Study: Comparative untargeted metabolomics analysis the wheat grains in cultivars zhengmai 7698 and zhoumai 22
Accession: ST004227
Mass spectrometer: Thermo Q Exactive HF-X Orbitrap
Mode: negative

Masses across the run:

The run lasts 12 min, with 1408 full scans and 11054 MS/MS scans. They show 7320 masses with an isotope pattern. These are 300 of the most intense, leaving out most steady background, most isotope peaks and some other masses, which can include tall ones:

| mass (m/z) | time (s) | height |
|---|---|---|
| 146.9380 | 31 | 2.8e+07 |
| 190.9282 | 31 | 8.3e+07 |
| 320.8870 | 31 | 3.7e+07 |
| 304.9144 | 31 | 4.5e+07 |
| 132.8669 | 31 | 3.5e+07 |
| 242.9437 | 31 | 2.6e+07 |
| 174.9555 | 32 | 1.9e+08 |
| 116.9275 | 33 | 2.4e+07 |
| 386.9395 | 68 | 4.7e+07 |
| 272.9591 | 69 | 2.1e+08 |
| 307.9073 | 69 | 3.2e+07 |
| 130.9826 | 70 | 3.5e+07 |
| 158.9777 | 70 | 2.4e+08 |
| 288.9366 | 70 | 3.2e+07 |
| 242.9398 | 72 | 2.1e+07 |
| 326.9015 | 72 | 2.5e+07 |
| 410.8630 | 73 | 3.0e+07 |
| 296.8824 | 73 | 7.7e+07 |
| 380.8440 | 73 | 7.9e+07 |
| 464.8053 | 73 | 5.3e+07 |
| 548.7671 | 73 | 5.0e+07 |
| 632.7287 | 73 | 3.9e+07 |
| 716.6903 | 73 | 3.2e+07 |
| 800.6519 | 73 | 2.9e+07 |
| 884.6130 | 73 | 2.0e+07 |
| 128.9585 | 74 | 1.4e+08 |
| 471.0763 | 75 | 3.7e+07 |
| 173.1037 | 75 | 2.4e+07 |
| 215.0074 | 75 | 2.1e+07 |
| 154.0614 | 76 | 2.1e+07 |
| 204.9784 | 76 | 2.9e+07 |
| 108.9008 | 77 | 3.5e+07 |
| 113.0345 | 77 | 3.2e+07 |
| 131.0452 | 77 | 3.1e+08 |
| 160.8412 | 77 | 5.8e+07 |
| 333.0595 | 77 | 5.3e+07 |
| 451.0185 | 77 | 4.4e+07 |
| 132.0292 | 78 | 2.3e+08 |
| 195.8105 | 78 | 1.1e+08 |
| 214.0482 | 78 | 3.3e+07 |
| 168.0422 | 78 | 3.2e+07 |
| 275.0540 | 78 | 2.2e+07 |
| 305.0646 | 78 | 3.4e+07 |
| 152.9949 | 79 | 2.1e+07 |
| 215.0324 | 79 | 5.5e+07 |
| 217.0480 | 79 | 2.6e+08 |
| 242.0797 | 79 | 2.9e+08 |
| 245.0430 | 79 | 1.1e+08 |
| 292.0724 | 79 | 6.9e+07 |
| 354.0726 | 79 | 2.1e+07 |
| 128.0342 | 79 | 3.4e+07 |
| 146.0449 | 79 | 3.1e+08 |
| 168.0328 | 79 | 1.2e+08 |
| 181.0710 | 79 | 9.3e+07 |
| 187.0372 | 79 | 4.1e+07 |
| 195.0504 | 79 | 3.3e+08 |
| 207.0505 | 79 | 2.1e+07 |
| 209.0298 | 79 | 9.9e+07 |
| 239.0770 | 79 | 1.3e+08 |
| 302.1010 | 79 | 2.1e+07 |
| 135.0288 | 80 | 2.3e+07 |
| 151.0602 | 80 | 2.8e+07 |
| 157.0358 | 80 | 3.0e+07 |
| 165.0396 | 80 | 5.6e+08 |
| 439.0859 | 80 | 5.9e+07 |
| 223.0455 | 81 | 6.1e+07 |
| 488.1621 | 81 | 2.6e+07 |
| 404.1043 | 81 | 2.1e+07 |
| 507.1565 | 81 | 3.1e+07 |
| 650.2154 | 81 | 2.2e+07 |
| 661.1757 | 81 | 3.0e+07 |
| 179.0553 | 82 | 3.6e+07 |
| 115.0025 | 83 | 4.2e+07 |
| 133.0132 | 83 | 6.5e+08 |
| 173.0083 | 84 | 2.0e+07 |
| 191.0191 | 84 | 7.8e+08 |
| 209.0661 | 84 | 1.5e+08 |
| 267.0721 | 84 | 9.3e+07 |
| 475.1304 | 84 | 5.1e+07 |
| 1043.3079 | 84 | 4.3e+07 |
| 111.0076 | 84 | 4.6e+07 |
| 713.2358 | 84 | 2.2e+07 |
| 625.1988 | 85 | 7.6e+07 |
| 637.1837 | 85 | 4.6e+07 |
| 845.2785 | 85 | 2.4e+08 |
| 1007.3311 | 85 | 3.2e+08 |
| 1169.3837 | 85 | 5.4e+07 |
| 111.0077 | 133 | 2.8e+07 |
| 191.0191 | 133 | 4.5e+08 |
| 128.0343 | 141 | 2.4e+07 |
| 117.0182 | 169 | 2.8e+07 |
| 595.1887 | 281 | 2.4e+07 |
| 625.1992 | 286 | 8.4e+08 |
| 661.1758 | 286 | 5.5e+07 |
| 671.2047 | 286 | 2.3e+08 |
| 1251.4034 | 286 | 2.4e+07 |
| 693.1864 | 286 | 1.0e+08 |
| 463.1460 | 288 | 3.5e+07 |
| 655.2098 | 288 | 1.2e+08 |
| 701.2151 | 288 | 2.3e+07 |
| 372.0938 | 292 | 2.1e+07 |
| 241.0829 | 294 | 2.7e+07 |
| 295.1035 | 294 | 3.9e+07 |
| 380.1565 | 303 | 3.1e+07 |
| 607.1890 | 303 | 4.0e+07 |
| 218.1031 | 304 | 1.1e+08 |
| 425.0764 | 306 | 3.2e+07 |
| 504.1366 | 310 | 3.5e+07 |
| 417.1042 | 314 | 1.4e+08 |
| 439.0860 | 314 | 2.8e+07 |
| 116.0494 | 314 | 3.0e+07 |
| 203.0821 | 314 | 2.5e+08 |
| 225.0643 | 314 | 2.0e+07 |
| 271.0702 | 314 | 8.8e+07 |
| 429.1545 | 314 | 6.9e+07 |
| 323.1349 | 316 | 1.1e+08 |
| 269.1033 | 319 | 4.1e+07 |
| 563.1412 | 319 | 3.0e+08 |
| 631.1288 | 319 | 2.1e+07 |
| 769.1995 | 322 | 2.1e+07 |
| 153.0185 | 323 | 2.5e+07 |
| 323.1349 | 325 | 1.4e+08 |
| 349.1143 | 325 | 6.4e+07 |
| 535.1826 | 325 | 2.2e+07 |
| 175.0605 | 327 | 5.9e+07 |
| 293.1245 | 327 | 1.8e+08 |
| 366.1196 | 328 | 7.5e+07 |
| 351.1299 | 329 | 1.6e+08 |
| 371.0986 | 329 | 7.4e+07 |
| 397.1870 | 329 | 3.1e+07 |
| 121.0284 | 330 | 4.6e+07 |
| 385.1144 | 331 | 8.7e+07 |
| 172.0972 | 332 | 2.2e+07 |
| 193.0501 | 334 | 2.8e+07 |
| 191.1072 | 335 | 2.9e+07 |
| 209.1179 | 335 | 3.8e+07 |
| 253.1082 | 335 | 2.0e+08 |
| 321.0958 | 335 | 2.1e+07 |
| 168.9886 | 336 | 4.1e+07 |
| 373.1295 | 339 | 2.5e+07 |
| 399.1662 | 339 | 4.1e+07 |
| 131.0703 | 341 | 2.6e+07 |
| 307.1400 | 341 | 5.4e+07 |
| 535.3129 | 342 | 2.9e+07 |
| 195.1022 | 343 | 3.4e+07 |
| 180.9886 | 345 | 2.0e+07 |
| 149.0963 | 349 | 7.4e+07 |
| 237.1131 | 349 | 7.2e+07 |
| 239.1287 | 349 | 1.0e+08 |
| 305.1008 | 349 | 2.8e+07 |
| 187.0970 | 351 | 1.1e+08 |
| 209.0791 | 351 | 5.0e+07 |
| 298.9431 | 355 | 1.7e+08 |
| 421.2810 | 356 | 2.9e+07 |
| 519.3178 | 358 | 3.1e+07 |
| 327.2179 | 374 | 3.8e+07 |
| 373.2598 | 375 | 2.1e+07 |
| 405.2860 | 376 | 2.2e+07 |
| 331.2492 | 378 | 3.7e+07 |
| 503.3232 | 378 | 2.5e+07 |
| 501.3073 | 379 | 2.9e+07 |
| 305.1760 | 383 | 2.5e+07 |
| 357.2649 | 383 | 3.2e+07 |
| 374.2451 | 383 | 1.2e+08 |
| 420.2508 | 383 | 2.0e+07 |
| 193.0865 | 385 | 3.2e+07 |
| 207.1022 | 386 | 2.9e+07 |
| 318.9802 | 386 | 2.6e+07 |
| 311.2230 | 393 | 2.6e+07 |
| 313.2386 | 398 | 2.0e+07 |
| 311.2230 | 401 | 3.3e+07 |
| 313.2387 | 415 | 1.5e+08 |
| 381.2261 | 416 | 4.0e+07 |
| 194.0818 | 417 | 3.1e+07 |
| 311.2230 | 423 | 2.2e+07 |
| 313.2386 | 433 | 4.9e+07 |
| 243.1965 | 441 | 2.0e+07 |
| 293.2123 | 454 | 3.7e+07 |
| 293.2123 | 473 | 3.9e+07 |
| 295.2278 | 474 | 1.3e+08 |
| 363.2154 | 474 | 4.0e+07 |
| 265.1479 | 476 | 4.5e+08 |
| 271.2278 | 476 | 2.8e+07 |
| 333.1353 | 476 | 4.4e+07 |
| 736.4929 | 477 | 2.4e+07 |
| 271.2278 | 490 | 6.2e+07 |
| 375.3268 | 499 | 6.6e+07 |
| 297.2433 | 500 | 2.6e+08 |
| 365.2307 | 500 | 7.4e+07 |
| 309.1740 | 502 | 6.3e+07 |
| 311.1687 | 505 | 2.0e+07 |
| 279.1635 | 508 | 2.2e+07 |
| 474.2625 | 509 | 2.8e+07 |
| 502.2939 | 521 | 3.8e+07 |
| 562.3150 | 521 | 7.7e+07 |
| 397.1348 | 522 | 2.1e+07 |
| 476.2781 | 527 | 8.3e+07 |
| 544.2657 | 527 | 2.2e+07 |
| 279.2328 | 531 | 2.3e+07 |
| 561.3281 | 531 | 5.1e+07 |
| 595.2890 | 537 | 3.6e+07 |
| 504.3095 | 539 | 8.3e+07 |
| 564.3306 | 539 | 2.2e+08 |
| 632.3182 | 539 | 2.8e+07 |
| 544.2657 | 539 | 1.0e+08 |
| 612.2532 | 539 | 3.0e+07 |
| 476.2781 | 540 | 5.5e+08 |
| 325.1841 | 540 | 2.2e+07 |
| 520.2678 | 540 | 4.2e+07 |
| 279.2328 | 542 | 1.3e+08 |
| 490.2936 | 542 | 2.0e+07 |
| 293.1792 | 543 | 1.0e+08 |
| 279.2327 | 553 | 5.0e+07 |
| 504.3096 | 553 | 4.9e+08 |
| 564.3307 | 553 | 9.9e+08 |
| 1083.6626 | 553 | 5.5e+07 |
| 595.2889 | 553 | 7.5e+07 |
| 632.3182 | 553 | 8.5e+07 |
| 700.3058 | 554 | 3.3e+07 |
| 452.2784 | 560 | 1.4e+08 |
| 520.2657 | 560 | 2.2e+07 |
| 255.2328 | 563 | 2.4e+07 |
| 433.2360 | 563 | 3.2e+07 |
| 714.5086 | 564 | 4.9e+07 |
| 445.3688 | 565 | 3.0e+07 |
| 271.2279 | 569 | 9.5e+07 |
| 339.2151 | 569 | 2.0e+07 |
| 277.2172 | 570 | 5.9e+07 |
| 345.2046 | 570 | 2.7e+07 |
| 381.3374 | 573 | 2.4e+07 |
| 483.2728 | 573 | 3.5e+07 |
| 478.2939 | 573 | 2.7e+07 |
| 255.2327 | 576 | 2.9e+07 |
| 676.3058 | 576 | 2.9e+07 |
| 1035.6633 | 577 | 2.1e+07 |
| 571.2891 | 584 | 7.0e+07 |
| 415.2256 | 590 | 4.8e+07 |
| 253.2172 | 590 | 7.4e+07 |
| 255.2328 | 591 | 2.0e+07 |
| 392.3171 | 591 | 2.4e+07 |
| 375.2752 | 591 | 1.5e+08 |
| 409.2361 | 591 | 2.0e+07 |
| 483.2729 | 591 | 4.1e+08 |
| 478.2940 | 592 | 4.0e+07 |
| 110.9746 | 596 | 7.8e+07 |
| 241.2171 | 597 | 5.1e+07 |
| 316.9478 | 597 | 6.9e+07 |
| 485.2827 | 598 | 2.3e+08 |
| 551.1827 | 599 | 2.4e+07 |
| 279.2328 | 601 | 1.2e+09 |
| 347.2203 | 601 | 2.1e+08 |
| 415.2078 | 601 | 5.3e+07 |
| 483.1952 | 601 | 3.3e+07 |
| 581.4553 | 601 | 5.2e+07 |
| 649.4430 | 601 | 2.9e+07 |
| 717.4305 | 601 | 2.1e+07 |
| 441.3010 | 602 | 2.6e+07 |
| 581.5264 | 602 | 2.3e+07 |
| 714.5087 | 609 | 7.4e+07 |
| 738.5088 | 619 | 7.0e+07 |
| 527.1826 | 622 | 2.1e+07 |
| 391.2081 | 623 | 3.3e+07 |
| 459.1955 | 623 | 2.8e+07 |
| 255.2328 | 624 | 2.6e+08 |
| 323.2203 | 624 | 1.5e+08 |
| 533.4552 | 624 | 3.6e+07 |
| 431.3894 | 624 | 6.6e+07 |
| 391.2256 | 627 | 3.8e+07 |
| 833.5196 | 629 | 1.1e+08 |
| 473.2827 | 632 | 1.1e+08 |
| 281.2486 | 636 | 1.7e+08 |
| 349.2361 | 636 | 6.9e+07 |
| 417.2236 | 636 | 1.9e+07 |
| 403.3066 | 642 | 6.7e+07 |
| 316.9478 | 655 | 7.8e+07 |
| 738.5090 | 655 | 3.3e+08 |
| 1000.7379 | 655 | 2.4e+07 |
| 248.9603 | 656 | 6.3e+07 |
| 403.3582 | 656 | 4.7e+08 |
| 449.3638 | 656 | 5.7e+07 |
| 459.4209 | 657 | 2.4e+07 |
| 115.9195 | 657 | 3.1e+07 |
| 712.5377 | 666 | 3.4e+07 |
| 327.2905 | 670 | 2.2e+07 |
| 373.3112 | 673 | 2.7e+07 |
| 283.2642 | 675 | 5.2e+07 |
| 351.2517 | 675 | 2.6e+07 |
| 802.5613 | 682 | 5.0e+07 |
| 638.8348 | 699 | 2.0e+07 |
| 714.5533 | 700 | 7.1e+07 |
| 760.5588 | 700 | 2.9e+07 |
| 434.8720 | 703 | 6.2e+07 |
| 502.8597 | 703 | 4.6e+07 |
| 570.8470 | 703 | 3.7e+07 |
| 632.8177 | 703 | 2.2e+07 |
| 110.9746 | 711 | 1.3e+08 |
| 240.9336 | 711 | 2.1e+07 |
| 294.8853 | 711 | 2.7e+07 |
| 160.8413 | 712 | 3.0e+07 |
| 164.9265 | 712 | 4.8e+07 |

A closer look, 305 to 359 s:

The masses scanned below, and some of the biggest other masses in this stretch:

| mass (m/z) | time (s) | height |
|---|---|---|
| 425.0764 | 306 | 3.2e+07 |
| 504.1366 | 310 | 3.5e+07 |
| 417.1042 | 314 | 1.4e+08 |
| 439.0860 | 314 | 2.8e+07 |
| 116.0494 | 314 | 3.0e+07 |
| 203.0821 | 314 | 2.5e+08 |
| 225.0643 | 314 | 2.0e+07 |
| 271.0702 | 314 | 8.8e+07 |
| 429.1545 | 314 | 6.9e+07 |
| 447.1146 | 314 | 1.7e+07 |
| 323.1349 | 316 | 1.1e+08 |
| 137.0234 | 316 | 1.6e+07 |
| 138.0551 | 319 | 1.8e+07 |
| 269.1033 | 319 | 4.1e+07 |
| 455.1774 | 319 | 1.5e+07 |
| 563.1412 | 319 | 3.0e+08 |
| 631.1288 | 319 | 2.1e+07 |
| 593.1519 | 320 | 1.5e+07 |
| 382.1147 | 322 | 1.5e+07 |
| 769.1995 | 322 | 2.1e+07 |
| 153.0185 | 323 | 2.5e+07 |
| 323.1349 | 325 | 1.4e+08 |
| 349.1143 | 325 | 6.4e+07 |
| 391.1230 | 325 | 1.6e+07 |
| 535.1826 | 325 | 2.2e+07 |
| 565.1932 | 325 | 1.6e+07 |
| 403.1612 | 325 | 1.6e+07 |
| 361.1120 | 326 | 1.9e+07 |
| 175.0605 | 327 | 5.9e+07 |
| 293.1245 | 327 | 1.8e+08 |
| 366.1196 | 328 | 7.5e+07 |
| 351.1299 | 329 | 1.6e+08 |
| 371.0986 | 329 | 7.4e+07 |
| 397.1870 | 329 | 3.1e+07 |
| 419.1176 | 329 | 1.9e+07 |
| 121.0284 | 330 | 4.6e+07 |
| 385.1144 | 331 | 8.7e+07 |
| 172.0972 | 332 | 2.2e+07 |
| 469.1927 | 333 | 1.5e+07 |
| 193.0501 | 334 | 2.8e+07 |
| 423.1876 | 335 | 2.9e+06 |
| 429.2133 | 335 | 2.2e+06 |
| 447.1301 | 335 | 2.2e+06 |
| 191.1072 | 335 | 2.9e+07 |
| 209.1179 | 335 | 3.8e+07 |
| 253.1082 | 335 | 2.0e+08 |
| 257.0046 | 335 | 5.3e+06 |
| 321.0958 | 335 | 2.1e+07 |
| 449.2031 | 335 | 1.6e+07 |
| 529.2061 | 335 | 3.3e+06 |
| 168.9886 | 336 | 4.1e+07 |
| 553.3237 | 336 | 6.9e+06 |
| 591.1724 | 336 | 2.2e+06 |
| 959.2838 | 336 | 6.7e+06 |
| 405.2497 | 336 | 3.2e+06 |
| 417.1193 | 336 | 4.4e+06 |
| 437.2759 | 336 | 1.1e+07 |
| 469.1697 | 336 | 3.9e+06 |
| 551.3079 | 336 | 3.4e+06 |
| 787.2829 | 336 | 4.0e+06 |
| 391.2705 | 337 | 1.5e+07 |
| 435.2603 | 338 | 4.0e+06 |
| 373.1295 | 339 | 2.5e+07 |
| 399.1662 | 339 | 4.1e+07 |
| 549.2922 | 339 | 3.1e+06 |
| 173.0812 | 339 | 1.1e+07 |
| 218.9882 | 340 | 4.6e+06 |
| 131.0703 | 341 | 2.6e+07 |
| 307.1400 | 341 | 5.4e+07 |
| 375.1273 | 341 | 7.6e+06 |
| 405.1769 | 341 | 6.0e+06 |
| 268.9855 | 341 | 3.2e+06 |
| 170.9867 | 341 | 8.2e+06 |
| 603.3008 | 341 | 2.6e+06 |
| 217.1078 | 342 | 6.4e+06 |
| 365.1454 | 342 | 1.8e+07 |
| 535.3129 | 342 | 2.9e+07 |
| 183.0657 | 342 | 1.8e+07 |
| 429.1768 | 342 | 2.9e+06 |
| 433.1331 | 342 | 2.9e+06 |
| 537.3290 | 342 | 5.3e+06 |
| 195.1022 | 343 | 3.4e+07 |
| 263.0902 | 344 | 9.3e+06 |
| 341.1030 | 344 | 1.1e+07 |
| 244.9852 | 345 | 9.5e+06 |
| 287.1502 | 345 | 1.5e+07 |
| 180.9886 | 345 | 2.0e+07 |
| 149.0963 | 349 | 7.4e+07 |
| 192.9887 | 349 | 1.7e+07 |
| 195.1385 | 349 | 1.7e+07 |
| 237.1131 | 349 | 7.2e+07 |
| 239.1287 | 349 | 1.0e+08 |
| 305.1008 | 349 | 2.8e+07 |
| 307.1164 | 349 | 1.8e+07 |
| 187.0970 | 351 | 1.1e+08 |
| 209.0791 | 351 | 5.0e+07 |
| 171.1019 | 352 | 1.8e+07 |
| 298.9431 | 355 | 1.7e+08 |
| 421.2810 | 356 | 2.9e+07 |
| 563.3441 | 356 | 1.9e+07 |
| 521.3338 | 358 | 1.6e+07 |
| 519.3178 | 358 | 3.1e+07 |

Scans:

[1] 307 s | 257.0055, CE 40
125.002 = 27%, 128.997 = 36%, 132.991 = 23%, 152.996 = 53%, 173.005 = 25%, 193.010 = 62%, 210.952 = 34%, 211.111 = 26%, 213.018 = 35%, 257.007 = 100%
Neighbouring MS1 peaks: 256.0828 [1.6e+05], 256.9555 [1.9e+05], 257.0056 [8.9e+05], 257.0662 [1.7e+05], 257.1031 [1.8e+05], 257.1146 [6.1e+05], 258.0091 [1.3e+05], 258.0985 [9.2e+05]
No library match. Formula: undetermined. The spectrum may be mixed.

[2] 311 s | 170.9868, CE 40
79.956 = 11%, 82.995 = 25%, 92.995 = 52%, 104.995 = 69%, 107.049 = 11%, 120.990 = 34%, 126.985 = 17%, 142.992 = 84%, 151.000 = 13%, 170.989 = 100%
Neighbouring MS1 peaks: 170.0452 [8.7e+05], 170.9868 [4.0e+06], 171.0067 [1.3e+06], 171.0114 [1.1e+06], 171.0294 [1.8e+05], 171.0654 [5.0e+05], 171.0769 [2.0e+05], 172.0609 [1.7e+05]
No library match. Formula: undetermined. Precursor loses CO to 142.992. The spectrum may be mixed.

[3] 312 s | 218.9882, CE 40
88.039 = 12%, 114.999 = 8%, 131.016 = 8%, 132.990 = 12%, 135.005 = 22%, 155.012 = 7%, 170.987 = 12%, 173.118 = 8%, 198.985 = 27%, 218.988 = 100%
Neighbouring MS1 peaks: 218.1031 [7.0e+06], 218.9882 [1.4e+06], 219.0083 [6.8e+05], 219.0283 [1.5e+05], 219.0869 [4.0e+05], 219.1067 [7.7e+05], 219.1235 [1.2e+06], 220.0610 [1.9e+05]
Best ion formula, uncertain: C6HF6O2-. Another ion of the same compound would help confirm this. The spectrum may be mixed.

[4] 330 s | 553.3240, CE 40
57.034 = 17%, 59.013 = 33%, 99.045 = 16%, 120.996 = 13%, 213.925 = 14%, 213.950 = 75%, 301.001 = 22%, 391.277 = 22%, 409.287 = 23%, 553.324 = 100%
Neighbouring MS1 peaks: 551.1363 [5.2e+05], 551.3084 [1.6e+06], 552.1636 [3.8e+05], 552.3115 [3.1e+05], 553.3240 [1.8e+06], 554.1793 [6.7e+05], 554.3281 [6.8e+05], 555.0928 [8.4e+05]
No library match. Formula: undetermined.

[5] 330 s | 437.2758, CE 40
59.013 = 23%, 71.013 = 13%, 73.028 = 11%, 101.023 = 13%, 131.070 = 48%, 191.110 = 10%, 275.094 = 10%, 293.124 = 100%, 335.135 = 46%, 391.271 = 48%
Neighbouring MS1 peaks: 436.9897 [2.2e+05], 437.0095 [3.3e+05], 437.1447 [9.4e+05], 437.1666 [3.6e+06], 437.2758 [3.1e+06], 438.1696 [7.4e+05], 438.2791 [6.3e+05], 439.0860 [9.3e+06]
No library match. Formula: undetermined. The spectrum may be mixed.

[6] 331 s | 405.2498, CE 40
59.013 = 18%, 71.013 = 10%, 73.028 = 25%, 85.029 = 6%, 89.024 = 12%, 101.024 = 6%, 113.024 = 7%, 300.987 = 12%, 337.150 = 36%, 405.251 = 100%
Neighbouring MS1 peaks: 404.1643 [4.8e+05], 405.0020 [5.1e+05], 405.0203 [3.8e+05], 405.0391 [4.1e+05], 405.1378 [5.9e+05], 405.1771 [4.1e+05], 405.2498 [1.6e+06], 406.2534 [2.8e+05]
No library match. Formula: undetermined. The spectrum may be mixed.

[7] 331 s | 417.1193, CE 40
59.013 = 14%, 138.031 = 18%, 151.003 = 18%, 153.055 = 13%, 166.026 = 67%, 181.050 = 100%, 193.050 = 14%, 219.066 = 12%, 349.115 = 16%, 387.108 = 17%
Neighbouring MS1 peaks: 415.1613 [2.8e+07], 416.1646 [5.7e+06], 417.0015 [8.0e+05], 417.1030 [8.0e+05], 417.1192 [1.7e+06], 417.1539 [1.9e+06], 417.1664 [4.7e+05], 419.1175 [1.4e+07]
Best ion formula, uncertain: C21H21O9-. (p = 0.72) The spectrum may be mixed.
Peak assignments: 219.066 C12H11O4- loss of C9H10O5; 181.050 C9H9O4-; 166.026 C8H6O4-•; 153.055 C8H9O3-; 138.031 C7H6O3-•; 59.013 C2H3O2-

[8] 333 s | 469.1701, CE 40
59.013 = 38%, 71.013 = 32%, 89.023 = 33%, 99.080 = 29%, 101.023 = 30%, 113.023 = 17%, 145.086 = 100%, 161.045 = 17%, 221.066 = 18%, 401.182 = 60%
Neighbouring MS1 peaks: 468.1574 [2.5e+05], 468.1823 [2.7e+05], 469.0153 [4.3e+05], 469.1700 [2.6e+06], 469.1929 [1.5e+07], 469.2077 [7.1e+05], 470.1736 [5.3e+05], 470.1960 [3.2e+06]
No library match. Formula: undetermined. The spectrum may be mixed.

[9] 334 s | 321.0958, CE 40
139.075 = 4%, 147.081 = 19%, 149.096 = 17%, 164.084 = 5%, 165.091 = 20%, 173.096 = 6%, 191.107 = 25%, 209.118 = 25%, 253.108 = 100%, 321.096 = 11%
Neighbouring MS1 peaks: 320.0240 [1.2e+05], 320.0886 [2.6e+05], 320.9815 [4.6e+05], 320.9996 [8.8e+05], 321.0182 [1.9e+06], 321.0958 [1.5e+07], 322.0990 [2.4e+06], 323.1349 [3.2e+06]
The ion is C14H18NaO7-. Another ion of the same compound would help confirm this.

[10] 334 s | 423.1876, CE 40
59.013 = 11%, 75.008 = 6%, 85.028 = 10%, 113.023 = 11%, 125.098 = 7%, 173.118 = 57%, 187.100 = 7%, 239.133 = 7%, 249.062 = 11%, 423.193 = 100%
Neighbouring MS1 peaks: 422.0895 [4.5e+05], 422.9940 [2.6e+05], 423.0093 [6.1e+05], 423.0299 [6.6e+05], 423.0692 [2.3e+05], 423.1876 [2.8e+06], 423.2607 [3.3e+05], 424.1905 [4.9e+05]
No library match. Formula: undetermined.

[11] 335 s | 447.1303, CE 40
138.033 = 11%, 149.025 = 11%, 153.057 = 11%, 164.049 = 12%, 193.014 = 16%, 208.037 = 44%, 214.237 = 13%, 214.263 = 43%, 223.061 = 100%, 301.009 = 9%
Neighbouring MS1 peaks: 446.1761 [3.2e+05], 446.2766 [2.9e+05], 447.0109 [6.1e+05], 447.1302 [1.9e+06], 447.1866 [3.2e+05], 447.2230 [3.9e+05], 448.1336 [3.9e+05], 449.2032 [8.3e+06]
Best ion formula, uncertain: C22H23O10-. Another ion of the same compound would help confirm this.

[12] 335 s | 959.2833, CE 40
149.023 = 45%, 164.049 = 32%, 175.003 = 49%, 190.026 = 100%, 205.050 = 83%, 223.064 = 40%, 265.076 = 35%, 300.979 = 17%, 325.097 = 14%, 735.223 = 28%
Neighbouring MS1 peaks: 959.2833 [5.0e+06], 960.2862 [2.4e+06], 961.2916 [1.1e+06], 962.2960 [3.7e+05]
Likely formula C45H52O23 ([M-H]-, ion C45H51O23-). (p = 0.87).
Peak assignments: 735.223 C38H39O15-; 205.050 C11H9O4-; 190.026 C10H6O4-•; 149.023 C8H5O3-
Chance of each structure for C45H52O23 [M-H]-: 0.12 COc1cc(C=CC(=O)OCC2OC(OC3(CO)OC(CO)C(OC(=O)C=Cc4cc(OC)c(O)c(OC)c4)C3OC(=O)C=Cc3cc(OC)c(O)c(OC)c3)C(O)C(O)C2O)cc(OC)c1O; 0.08 COc1cc(C=CC(=O)OC2OC(COC3OC(CO)C(O)C(O)C3OC(=O)C=Cc3cc(OC)c(O)c(OC)c3)C(O)C(O)C2OC(=O)C=Cc2cc(OC)c(O)c(OC)c2)cc(OC)c1O; 0.06 COc1cc(C=CC(=O)OCC2OC(OC3(CO)OC(COC(=O)C=Cc4cc(OC)c(O)c(OC)c4)C(O)C3OC(=O)C=Cc3cc(OC)c(O)c(OC)c3)C(O)C(O)C2O)cc(OC)c1O; 0.74 other

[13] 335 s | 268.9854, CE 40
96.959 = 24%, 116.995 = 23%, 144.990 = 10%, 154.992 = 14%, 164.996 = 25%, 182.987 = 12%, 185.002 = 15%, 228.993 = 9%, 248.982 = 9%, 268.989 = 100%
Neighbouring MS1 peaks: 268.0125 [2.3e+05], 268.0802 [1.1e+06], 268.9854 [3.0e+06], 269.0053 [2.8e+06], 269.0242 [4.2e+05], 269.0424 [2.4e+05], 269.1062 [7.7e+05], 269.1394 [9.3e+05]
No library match. Formula: undetermined. The spectrum may be mixed.

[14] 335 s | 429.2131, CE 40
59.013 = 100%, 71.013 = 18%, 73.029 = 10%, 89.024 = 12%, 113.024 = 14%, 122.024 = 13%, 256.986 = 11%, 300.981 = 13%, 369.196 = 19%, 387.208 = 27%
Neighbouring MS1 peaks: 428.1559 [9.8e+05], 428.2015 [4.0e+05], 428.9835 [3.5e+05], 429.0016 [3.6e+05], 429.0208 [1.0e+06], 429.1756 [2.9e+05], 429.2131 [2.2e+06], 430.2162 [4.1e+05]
Best ion formula, uncertain: C21H33O9-. (p = 0.65) The spectrum may be mixed.
Peak assignments: 113.024 C5H5O3-; 89.024 C3H5O3-; 73.029 C3H5O2-; 71.013 C3H3O2-; 59.013 C2H3O2-

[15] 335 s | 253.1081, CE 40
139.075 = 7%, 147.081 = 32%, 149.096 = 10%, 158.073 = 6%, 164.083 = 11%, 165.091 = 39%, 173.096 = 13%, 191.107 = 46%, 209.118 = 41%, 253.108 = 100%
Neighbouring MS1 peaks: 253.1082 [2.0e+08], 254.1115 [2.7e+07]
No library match. Formula: undetermined. Precursor loses CO2 to 209.118.

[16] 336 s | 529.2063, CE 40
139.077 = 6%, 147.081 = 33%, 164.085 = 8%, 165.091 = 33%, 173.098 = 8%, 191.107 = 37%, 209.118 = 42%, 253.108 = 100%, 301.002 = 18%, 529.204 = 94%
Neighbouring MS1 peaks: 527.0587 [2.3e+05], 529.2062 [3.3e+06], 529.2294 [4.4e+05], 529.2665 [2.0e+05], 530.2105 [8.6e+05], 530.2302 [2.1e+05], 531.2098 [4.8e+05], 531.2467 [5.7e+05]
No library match. Formula: undetermined.

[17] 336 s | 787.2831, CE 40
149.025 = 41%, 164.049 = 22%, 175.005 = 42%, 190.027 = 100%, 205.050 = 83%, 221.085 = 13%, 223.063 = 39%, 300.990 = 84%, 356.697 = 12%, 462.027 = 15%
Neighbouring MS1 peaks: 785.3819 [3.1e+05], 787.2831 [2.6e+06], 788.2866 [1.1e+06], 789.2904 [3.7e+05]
Likely formula C39H48O17 ([M-H]-, ion C39H47O17-).

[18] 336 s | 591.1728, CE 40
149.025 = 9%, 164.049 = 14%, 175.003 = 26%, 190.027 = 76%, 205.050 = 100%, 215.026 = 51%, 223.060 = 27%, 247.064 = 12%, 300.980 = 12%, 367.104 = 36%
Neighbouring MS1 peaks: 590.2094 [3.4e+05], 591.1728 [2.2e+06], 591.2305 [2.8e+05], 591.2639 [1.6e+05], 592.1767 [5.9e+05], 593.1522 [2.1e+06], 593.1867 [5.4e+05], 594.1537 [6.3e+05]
The ion is C28H31O14-. (p = 1.00). Class: Cinnamic acids and derivatives.
Peak assignments: 223.060 C11H11O5-; 205.050 C11H9O4-; 190.027 C10H6O4-•

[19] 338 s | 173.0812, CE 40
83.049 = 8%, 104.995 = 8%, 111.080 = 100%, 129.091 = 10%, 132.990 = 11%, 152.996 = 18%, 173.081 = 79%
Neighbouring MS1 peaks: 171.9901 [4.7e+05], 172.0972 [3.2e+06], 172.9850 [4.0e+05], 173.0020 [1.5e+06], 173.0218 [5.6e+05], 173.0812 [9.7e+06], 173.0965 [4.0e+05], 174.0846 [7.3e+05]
Likely formula C8H14O4 ([M-H]-, ion C8H13O4-). (p = 0.98). Class: Fatty Acyls.
Peak assignments: 173.081 precursor; 129.091 C7H13O2- loss of CO2; 111.080 C7H11O- loss of CH2O3; 83.049 C5H7O- loss of C3H6O3
Chance of each structure for C8H14O4 [M-H]-: 0.43 Suberic acid, O=C(O)CCCCCCC(=O)O; 0.57 other

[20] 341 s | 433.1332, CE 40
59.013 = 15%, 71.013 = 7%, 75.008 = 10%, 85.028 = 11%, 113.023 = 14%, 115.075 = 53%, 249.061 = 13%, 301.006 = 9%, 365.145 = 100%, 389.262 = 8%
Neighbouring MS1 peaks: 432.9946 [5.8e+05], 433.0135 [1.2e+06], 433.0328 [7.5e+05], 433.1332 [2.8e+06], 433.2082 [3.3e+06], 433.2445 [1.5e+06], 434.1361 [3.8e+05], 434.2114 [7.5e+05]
Best ion formula, uncertain: C16H26NaO12-. Another ion of the same compound would help confirm this. The spectrum may be mixed.

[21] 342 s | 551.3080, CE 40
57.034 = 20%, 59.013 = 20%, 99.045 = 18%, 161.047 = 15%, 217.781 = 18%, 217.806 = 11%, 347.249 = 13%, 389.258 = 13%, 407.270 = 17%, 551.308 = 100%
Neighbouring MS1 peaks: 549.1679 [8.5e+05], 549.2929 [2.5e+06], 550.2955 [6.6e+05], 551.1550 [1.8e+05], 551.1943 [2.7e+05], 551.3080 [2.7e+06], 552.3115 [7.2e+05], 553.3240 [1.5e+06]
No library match. Formula: undetermined.

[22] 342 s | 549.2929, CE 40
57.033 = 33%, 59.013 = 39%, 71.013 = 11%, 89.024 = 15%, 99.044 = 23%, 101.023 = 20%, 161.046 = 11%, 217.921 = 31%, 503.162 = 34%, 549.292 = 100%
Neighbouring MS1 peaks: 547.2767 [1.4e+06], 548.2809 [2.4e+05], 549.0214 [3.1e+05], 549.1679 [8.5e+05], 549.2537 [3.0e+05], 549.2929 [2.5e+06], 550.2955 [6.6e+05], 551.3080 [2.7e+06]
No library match. Formula: undetermined.

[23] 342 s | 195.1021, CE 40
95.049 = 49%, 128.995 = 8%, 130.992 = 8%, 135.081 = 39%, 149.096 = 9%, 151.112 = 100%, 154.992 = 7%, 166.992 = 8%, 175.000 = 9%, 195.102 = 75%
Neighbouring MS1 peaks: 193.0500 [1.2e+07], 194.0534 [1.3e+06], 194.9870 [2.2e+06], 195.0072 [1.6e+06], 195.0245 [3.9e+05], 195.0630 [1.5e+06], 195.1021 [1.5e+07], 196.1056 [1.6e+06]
Best ion formula, uncertain: C11H15O3-. (p = 0.61).
Peak assignments: 195.102 precursor; 151.112 C10H15O- loss of CO2; 149.096 C10H13O- loss of CH2O2; 135.081 C9H11O- loss of C2H4O2; 95.049 C6H7O- loss of C5H8O2

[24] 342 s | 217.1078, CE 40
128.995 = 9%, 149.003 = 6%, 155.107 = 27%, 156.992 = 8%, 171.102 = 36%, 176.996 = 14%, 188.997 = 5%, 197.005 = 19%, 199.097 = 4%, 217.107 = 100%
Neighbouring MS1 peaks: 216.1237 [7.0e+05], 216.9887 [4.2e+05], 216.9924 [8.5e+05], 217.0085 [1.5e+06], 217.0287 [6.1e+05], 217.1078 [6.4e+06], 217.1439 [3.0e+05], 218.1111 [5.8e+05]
The ion is C10H17O5-. (p = 0.93).
Peak assignments: 217.107 precursor; 199.097 C10H15O4- loss of H2O; 171.102 C9H15O3- loss of CH2O2; 155.107 C9H15O2- loss of CH2O3

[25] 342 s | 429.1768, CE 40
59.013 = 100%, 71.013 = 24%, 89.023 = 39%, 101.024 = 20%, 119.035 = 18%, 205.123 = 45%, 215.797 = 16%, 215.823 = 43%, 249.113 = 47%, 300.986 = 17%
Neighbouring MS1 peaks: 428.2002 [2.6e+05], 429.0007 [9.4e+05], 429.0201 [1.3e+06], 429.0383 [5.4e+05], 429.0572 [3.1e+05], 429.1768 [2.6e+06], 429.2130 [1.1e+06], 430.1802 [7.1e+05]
Best ion formula, uncertain: C20H29O10-. This scan alone may not settle the call. (p = 0.80) The spectrum may be mixed.
Peak assignments: 119.035 C4H7O4-; 101.024 C4H5O3-; 89.023 C3H5O3-; 71.013 C3H3O2-; 59.013 C2H3O2-

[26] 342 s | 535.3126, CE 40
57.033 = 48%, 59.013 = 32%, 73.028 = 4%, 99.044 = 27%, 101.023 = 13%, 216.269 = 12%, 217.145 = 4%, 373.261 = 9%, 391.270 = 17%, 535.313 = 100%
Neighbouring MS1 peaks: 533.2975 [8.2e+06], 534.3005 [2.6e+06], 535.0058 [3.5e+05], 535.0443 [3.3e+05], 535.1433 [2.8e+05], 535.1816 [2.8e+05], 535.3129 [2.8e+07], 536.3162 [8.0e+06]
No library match. Formula: undetermined.

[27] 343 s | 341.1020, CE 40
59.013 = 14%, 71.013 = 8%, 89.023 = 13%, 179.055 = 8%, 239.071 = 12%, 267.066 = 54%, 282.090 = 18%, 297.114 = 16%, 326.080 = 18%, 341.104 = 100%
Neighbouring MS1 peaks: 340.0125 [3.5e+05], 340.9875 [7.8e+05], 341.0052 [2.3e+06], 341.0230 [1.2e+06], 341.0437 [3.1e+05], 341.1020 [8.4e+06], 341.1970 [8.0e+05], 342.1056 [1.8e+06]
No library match. Formula: undetermined.

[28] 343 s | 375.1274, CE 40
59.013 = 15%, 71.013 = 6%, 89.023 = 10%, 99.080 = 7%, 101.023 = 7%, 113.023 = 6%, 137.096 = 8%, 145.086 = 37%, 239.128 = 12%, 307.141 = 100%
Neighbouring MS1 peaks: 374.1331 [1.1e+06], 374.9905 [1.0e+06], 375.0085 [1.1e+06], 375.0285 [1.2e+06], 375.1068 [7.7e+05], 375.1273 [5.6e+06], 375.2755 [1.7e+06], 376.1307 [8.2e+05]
Best ion formula, uncertain: C14H24NaO10-. Another ion of the same compound would help confirm this. The spectrum may be mixed.

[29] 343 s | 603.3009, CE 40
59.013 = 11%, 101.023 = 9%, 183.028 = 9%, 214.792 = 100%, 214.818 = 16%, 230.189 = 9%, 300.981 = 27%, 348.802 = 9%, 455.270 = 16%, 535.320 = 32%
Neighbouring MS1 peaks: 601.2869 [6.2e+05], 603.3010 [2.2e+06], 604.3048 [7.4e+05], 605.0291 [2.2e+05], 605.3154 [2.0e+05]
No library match. Formula: undetermined.

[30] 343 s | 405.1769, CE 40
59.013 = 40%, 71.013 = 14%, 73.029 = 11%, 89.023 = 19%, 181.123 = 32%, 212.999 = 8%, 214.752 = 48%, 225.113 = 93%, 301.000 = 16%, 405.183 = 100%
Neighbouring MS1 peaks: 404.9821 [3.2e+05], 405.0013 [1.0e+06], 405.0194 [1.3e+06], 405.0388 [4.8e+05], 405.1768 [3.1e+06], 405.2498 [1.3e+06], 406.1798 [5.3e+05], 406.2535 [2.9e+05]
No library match. Formula: undetermined. Precursor loses C6H12O6 to 225.113. The spectrum may be mixed.

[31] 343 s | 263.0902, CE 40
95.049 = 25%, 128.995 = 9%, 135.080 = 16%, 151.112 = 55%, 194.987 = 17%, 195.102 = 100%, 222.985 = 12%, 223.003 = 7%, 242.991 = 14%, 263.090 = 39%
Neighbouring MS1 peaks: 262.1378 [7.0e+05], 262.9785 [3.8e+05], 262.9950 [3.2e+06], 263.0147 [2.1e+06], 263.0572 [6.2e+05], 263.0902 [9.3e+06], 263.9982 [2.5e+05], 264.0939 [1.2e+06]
Best ion formula, uncertain: C14H15O5-. (p = 0.74).
Peak assignments: 263.090 precursor; 135.080 C9H11O- loss of C5H4O4; 95.049 C6H7O- loss of C8H8O4

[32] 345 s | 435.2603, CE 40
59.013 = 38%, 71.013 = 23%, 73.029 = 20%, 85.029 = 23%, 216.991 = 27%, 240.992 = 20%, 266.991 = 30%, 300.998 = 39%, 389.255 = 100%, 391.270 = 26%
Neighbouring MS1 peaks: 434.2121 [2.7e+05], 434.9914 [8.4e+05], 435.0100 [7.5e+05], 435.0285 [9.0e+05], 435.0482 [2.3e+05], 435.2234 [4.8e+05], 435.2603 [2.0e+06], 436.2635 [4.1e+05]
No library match. Formula: undetermined. The spectrum may be mixed.

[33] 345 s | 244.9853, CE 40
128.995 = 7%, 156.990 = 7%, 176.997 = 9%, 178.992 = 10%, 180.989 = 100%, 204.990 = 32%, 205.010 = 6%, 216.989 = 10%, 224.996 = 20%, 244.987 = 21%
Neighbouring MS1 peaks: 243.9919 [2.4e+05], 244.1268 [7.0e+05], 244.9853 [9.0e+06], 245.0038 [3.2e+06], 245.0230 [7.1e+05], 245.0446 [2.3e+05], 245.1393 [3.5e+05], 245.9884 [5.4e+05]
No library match. Ranked ion formulas (unconfirmed): C8H6O7P- 0.11. Precursor loses CO to 216.989.

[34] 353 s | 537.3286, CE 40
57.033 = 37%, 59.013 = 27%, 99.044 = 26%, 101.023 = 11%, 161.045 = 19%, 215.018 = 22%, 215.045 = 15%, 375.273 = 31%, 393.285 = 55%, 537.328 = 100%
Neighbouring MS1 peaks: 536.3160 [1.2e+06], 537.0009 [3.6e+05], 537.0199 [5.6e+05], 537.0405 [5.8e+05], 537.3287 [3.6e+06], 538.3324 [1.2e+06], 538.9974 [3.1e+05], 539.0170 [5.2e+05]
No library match. Formula: undetermined. Precursor loses C6H10O5 to 375.273.

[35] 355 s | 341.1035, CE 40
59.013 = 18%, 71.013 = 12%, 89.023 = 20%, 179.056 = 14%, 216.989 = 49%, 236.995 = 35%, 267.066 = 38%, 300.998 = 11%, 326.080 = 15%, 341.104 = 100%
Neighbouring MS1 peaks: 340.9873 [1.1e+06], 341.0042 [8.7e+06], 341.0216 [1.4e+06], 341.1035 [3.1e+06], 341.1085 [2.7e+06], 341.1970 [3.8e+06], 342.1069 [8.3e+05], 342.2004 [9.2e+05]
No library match. Formula: undetermined. The spectrum may be mixed.

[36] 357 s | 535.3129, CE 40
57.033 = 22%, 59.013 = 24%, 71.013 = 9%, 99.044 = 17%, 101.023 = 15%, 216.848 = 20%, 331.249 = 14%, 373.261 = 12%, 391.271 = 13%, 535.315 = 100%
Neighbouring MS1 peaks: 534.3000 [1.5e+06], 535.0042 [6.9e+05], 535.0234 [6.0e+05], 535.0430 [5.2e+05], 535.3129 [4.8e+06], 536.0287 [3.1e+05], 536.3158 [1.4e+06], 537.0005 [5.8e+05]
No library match. Formula: undetermined.

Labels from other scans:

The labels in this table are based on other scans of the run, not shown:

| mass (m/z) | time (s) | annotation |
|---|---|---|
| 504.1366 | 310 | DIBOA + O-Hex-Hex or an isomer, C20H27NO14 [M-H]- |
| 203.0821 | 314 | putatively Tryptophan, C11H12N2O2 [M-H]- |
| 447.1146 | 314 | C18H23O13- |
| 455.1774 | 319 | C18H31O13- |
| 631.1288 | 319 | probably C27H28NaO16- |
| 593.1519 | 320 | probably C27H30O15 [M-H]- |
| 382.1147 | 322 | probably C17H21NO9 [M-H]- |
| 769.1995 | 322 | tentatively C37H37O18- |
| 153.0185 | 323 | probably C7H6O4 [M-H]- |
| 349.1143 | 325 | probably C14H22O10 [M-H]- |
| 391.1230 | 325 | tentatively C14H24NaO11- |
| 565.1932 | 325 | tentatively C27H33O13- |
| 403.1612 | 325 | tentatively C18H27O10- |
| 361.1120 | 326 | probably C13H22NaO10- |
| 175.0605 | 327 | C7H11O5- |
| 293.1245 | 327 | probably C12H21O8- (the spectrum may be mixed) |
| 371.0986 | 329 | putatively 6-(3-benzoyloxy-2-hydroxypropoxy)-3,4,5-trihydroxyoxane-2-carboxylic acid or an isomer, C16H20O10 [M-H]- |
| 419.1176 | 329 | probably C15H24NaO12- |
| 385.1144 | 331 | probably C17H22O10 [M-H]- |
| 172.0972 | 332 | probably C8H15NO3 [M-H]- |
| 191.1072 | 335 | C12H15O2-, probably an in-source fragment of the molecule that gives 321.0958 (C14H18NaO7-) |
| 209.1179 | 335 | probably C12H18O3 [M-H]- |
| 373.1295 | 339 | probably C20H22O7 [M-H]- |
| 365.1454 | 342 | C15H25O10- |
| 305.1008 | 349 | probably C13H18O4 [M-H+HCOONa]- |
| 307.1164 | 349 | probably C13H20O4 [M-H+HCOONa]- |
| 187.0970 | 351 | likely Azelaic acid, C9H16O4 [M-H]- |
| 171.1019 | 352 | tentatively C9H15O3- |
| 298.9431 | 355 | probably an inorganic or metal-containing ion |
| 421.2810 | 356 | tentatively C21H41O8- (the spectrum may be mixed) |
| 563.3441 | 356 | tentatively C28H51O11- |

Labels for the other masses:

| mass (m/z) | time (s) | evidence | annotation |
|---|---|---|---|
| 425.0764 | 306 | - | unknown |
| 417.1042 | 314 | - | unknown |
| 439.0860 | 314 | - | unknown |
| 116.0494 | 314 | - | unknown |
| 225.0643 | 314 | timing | probably [M+Na-2H]- of the molecule that gives 203.0821 (putatively Tryptophan) |
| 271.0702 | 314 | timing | probably [M-H+HCOONa]- of the molecule that gives 203.0821 (putatively Tryptophan) |
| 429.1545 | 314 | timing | probably [2M+Na-2H]- of the molecule that gives 203.0821 (putatively Tryptophan) |
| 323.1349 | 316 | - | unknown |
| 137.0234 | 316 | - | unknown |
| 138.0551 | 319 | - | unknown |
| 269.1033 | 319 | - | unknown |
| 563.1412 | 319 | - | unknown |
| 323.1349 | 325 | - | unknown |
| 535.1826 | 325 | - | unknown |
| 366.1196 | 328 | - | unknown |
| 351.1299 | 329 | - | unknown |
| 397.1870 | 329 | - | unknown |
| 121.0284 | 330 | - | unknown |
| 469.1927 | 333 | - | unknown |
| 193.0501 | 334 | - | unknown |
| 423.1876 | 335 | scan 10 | unknown |
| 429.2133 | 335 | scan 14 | tentatively C21H33O9- (the spectrum may be mixed) |
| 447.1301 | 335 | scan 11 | tentatively C22H23O10- |
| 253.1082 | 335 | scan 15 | unknown |
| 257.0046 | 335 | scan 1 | unknown |
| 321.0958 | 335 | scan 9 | probably C14H18NaO7- |
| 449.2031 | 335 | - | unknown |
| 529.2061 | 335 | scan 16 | unknown |
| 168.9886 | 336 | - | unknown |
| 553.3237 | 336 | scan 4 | unknown |
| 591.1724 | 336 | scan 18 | C28H31O14- |
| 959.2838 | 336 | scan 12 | probably C45H52O23 [M-H]- |
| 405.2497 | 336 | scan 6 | unknown |
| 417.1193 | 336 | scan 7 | tentatively C21H21O9- (the spectrum may be mixed) |
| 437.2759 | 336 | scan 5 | unknown |
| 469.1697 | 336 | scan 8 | unknown |
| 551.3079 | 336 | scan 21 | unknown |
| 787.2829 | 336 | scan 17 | probably C39H48O17 [M-H]- |
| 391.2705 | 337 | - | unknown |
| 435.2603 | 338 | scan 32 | unknown |
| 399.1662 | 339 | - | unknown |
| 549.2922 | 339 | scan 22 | unknown |
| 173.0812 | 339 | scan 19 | probably C8H14O4 [M-H]- |
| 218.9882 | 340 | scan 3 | tentatively C6HF6O2- (the spectrum may be mixed) |
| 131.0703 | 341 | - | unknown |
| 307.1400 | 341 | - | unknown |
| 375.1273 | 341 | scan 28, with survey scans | probably an isotope peak of 373.1295, and not the ion that its scan alone suggests |
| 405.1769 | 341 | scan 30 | unknown |
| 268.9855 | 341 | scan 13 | unknown |
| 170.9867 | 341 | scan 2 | unknown |
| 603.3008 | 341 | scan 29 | unknown |
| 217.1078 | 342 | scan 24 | C10H17O5- |
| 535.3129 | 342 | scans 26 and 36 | unknown |
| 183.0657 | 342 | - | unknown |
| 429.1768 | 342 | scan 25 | tentatively C20H29O10- (the spectrum may be mixed) |
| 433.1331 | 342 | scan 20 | tentatively C16H26NaO12- (the spectrum may be mixed) |
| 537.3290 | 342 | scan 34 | unknown |
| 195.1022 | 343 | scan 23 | tentatively C11H15O3- |
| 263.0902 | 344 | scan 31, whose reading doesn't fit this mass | unknown |
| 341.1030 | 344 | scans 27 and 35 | unknown |
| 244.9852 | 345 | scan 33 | unknown |
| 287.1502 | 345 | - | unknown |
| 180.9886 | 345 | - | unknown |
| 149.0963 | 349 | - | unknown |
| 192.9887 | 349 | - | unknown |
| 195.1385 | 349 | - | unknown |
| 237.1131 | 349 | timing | probably [M-H]- of the molecule that gives 305.1008 (C13H18O4) |
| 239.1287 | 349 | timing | probably [M-H]- of the molecule that gives 307.1164 (C13H20O4) |
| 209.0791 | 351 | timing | probably [M+Na-2H]- of the molecule that gives 187.0970 (likely Azelaic acid) |
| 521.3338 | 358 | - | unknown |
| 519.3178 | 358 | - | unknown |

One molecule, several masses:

- At 314 s, 4 masses probably come from one molecule, putatively Tryptophan (C11H12N2O2): 203.0821 [M-H]-, 225.0643 [M+Na-2H]-, 271.0702 [M-H+HCOONa]- and 429.1545 [2M+Na-2H]-.
- At 349 s, 2 masses probably come from one molecule, C13H18O4: 305.1008 [M-H+HCOONa]- and 237.1131 [M-H]-.
- At 349 s, 2 masses probably come from one molecule, C13H20O4: 307.1164 [M-H+HCOONa]- and 239.1287 [M-H]-.
- At 351 s, 2 masses probably come from one molecule, likely Azelaic acid (C9H16O4): 187.0970 [M-H]- and 209.0791 [M+Na-2H]-.